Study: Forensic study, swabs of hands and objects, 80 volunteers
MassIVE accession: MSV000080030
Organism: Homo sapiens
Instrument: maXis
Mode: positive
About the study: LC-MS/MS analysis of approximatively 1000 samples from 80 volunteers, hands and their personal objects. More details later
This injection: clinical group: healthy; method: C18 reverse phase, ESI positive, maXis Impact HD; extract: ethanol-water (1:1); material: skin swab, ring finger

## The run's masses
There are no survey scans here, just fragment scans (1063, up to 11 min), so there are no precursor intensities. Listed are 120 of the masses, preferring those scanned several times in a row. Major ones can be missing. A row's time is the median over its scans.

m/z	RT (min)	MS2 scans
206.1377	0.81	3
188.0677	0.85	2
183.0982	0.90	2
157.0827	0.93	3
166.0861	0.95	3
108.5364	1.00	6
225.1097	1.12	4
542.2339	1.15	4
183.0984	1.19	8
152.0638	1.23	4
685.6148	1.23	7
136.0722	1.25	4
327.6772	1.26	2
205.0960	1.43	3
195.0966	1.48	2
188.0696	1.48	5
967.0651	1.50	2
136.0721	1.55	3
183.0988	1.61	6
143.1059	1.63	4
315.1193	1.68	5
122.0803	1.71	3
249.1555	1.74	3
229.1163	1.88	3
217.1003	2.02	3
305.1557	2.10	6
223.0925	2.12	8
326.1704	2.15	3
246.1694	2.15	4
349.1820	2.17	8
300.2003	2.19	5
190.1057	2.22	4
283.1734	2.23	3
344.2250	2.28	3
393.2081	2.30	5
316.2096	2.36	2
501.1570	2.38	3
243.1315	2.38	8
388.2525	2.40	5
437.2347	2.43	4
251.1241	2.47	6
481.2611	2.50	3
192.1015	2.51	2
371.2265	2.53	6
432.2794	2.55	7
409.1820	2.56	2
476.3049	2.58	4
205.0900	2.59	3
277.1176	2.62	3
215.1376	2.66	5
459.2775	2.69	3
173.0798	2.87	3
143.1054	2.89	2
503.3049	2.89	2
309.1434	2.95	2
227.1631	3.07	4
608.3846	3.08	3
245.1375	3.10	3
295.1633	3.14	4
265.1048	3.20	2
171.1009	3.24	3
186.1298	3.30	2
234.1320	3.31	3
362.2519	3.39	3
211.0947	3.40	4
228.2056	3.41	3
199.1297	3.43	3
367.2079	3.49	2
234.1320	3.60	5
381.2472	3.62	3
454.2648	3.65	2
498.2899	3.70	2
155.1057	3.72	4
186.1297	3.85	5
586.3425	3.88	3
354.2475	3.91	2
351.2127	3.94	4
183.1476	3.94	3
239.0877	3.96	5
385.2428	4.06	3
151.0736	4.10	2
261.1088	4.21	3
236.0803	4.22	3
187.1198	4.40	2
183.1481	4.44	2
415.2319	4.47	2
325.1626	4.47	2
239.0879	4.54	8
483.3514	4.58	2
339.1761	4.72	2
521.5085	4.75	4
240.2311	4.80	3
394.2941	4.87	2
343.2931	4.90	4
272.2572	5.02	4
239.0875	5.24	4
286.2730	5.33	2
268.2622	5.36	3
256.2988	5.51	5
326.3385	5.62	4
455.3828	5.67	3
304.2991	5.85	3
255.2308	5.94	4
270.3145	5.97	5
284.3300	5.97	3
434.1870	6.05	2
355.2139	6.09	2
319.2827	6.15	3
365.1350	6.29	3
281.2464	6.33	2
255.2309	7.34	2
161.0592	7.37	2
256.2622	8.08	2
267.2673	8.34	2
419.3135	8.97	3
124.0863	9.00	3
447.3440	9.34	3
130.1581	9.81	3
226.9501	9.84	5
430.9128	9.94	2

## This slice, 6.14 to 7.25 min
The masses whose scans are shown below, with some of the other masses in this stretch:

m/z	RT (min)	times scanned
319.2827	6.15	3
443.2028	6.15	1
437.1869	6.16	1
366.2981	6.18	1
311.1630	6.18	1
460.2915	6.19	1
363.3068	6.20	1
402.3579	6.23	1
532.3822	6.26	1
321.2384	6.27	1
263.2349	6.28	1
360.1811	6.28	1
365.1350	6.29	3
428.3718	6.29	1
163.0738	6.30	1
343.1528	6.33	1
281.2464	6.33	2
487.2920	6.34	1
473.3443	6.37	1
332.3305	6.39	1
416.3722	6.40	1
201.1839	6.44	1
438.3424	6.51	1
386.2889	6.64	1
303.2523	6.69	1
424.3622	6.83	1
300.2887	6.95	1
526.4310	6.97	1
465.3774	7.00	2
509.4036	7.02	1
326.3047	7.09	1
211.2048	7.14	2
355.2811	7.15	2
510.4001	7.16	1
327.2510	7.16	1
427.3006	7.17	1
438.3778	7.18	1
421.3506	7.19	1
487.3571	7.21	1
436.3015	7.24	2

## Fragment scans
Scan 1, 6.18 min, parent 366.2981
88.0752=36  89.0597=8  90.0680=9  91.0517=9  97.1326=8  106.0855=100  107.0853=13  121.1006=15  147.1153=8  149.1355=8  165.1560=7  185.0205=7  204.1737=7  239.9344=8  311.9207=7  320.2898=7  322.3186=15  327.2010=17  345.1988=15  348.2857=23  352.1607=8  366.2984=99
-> Likely the lipid FA 18:3 amide of diethanolamine (C22H39NO3, [M+H]+).
Assigned peaks:
- 88.0752 C4H10NO+
- 106.0855 C4H12NO2+
- 107.0853 C8H11+
- 121.1006 C9H13+
- 147.1153 C11H15+
- 204.1737 C14H22N+
- 366.2984 C22H40NO3+ (precursor)

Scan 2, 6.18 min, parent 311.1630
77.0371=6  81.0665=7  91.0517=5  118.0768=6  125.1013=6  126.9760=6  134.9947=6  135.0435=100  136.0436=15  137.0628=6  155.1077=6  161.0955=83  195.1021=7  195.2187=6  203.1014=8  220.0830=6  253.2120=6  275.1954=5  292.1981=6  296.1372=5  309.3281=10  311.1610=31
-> [M+H]+ of C20H22O3; best candidate, uncertain: Avobenzone, COc1ccc(C(=O)CC(=O)c2ccc(C(C)(C)C)cc2)cc1. Class: Linear 1,3-diarylpropanoids.
Assigned peaks:
- 135.0435 C8H7O2+
- 161.0955 C11H13O+
- 195.1021 C11H15O3+
- 311.1610 C20H23O3+ (precursor)
Possible structures for C20H22O3 [M+H]+ (probability):
- Avobenzone, COc1ccc(C(=O)CC(=O)c2ccc(C(C)(C)C)cc2)cc1 0.57
- other 0.43

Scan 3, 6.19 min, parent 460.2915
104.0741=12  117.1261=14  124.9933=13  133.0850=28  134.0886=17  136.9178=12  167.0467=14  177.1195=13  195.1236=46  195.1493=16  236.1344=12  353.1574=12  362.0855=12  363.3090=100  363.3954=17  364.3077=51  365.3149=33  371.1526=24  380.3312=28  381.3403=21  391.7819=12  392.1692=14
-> Tentative composition C20H46NO8S+. A better scan would help confirm this.

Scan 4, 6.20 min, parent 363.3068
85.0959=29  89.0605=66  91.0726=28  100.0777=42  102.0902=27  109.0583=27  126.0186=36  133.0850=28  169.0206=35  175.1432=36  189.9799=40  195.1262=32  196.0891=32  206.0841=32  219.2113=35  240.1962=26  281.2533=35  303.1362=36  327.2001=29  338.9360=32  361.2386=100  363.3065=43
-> Tentative composition C20H43O5+. A better scan would help confirm this. Much of the strong signal is not assigned to this ion.

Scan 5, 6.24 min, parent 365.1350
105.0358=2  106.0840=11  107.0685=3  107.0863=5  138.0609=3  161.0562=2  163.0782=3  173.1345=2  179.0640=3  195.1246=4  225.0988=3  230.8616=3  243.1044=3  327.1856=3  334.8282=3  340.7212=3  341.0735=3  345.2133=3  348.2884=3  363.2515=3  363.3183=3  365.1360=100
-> Ion formula C20H22NaO5+; adduct and structure open. Another ion of the same compound would help confirm this.

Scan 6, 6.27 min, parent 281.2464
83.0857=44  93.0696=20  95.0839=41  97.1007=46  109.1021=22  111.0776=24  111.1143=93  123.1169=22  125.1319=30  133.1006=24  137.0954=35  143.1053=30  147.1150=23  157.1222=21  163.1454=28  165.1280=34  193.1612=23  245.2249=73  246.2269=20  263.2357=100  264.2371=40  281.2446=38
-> Ion formula C18H33O2+; adduct and structure open.

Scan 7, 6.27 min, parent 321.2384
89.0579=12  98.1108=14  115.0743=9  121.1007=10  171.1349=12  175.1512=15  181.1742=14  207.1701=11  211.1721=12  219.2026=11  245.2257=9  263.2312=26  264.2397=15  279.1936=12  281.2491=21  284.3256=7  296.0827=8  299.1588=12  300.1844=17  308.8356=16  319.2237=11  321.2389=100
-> Tentative composition C18H34NaO3+. Another ion of the same compound would help confirm this.

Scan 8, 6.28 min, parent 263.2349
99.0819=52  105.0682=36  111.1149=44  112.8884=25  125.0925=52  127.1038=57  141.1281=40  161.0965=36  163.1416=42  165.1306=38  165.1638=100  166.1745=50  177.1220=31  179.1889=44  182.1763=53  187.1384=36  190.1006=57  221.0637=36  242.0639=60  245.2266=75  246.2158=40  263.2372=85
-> Ion formula C18H31O+; adduct and structure open. A better scan would help confirm this. Much of the strong signal is not assigned to this ion.

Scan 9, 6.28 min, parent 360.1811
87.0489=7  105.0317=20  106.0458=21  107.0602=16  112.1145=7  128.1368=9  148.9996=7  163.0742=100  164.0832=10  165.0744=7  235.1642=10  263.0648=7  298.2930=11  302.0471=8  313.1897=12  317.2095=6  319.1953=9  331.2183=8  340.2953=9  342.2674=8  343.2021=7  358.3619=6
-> Ion formula C20H26NO5+; adduct and structure open. A better scan would help confirm this.
Assigned peaks:
- 163.0742 C10H11O2+
- 164.0832 C10H12O2+•
- 165.0744 C6H13O5+

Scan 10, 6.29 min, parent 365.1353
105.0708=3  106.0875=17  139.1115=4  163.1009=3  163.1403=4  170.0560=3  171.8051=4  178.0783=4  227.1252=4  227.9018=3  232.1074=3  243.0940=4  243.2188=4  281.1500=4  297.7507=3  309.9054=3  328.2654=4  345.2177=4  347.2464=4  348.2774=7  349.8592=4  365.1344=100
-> Ion formula C20H22NaO5+; adduct and structure open. Another ion of the same compound would help confirm this.

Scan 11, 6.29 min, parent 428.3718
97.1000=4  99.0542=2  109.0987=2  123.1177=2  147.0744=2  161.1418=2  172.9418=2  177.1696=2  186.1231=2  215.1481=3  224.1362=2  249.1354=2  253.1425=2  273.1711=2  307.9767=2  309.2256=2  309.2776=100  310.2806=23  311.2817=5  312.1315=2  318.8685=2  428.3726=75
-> Ion C25H50NO4+, likely [M]+ of C25H50NO4; structure open. A better scan would help confirm this.
Assigned peaks:
- 309.2776 C20H37O2+
- 428.3726 C25H50NO4+ (precursor)
Possible structures for C25H50NO4 [M]+ (probability):
- CCCCCCCCC=CCCCCCCCC(=O)OCC[N+](C)(CCO)CCO 0.34
- other 0.66

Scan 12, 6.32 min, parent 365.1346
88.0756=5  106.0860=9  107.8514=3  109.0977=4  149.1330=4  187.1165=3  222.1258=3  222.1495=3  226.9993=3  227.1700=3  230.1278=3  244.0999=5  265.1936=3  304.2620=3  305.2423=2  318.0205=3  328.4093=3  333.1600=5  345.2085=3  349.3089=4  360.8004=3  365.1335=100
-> Ion formula C20H22NaO5+; adduct and structure open. Another ion of the same compound would help confirm this.

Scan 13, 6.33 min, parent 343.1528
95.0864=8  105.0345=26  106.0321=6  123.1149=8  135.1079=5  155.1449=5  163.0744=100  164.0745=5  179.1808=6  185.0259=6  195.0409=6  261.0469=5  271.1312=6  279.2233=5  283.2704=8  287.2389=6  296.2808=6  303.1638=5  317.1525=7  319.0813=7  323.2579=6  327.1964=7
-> [M+H]+ of C20H22O5; best candidate, uncertain: Di(propylene glycol) dibenzoate, CC(COCC(C)OC(=O)c1ccccc1)OC(=O)c1ccccc1. Class: Benzene and substituted derivatives.
Assigned peaks:
- 95.0864 C7H11+
- 163.0744 C10H11O2+
- 271.1312 C17H19O3+ loss of C3H4O2
Possible structures for C20H22O5 [M+H]+ (probability):
- Di(propylene glycol) dibenzoate, CC(COCC(C)OC(=O)c1ccccc1)OC(=O)c1ccccc1 0.52
- 2-(2-benzoyloxypropoxy)propyl benzoate, CC(COC(=O)c1ccccc1)OCC(C)OC(=O)c1ccccc1 0.08
- 3-(3-benzoyloxypropoxy)propyl benzoate, O=C(OCCCOCCCOC(=O)c1ccccc1)c1ccccc1 0.06
- other 0.34

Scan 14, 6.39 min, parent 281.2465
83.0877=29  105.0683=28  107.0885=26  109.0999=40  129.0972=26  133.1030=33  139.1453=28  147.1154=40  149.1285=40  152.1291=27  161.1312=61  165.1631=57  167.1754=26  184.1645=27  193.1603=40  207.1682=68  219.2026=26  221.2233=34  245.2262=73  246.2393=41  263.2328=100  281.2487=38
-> Ion formula C18H33O2+; adduct and structure open. Much of the strong signal is not assigned to this ion.

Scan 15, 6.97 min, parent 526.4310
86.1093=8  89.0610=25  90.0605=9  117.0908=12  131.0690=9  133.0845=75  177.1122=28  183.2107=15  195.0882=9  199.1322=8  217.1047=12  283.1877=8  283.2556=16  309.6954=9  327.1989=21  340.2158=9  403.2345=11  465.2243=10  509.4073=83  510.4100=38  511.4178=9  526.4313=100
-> Tentative composition C27H60NO8+. Another ion of the same compound would help confirm this.

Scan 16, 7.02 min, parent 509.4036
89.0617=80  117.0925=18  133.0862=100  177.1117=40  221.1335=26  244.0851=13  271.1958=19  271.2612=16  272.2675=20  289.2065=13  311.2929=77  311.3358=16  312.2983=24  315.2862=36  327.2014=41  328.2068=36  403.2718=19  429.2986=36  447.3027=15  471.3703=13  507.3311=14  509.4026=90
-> Tentative composition C27H57O8+.

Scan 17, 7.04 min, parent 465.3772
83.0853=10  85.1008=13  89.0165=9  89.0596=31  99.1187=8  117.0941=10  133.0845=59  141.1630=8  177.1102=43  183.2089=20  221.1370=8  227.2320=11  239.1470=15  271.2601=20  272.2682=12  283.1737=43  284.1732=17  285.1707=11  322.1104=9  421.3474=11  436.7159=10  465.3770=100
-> Ion C25H53O7+, likely [M+H]+ of C25H52O7; structure open.

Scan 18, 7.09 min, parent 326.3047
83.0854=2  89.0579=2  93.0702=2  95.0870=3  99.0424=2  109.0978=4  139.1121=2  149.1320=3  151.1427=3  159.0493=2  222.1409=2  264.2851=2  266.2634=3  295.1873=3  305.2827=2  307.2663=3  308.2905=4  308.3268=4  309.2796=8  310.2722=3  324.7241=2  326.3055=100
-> Ion formula C20H40NO2+; adduct and structure open.

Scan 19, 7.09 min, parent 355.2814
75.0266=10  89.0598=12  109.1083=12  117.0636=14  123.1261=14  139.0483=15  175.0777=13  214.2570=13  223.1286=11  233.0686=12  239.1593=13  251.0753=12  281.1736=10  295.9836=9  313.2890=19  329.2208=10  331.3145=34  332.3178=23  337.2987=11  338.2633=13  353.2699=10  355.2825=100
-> Tentative composition C21H39O4+. A better scan would help confirm this. Much of the strong signal is not assigned to this ion.

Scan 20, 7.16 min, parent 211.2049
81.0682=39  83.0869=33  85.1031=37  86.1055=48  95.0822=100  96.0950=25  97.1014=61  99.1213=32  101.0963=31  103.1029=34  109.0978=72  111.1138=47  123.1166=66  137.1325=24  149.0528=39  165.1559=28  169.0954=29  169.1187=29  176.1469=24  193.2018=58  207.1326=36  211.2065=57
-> Tentative composition C14H27O+. Much of the strong signal is not assigned to this ion.

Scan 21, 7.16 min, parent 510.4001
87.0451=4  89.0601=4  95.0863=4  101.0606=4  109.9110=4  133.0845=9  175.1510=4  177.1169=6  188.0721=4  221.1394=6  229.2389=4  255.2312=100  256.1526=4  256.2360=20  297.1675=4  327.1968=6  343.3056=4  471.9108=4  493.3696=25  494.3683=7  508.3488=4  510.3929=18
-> [M+NH4]+ of C26H52O8; a weak lead is CCCCCCCCCCCCCC(=O)OCCOCCOCCOCCOCCOCCO or something close to it. Class: Fatty Acyls.
Assigned peaks:
- 133.0845 C6H13O3+
- 255.2312 C16H31O2+
- 493.3696 C26H53O8+ loss of NH3
- 494.3683 C25H52NO8+ loss of CH4
- 510.3929 C26H56NO8+ (precursor)

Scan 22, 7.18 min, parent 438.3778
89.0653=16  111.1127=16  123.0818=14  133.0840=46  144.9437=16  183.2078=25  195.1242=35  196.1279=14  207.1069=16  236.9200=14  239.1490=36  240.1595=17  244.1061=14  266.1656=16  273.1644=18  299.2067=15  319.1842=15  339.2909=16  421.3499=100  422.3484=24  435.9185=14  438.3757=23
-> Ion formula C23H52NO6+; adduct and structure open. A better scan would help confirm this.

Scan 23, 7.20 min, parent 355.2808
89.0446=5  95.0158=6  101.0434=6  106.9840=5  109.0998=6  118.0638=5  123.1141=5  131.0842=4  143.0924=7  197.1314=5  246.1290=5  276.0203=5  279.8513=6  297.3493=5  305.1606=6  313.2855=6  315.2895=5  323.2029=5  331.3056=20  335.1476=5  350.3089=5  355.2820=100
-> Tentative composition C21H39O4+. A better scan would help confirm this.

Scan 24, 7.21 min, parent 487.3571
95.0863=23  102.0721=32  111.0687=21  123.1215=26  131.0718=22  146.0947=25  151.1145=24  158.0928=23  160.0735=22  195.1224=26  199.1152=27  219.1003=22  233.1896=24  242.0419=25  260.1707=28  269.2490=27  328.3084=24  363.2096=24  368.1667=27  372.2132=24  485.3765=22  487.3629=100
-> Tentative composition C25H52NaO7+. Another ion of the same compound would help confirm this.

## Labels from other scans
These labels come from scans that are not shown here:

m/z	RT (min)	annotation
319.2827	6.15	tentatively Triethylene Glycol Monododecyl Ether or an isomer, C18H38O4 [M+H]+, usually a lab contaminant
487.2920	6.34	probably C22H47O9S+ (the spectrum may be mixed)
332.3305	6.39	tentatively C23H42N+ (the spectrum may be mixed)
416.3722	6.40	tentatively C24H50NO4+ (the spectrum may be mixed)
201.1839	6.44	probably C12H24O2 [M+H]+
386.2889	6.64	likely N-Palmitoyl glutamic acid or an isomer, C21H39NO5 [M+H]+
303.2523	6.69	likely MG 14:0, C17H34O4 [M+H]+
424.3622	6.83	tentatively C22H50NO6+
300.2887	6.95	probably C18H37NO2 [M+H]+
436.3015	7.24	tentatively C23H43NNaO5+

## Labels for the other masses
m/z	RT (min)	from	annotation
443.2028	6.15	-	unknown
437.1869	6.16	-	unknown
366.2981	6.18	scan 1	likely FA 18:3 amide of diethanolamine, C22H39NO3 [M+H]+, usually a lab contaminant
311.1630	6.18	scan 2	tentatively Avobenzone, C20H22O3 [M+H]+
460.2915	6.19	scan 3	tentatively C20H46NO8S+
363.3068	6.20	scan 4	tentatively C20H43O5+ (the spectrum may be mixed)
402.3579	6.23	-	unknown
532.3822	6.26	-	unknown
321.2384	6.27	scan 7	tentatively C18H34NaO3+
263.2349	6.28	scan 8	probably C18H31O+ (the spectrum may be mixed)
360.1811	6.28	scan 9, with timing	probably [M+NH4]+ of the molecule that gives 343.1528 (tentatively Di(propylene glycol) dibenzoate), usually a lab contaminant
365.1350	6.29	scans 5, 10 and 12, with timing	probably [M+Na]+ of the molecule that gives 343.1528 (tentatively Di(propylene glycol) dibenzoate), usually a lab contaminant
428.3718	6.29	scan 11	probably C25H50NO4 [M]+
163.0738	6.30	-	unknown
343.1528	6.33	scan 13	tentatively Di(propylene glycol) dibenzoate, C20H22O5 [M+H]+, usually a lab contaminant
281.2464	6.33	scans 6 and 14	probably C18H33O2+
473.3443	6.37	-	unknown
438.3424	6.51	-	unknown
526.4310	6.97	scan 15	tentatively C27H60NO8+
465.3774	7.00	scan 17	probably C25H52O7 [M+H]+
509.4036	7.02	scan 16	tentatively C27H57O8+
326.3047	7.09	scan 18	probably C20H40NO2+
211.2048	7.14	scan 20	tentatively C14H27O+ (the spectrum may be mixed)
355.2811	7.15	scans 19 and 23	tentatively C21H39O4+ (the spectrum may be mixed)
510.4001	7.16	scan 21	tentatively CCCCCCCCCCCCCC(=O)OCCOCCOCCOCCOCCOCCO or an isomer, C26H52O8 [M+NH4]+, usually a lab contaminant
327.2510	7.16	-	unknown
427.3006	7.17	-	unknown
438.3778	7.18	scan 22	probably C23H52NO6+
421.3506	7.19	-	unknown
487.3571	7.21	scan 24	tentatively C25H52NaO7+

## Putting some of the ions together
- At 6.33 min, 3 masses probably come from one molecule, tentatively Di(propylene glycol) dibenzoate (C20H22O5), usually a lab contaminant: 343.1528 [M+H]+, 365.1350 [M+Na]+ and 360.1811 [M+NH4]+.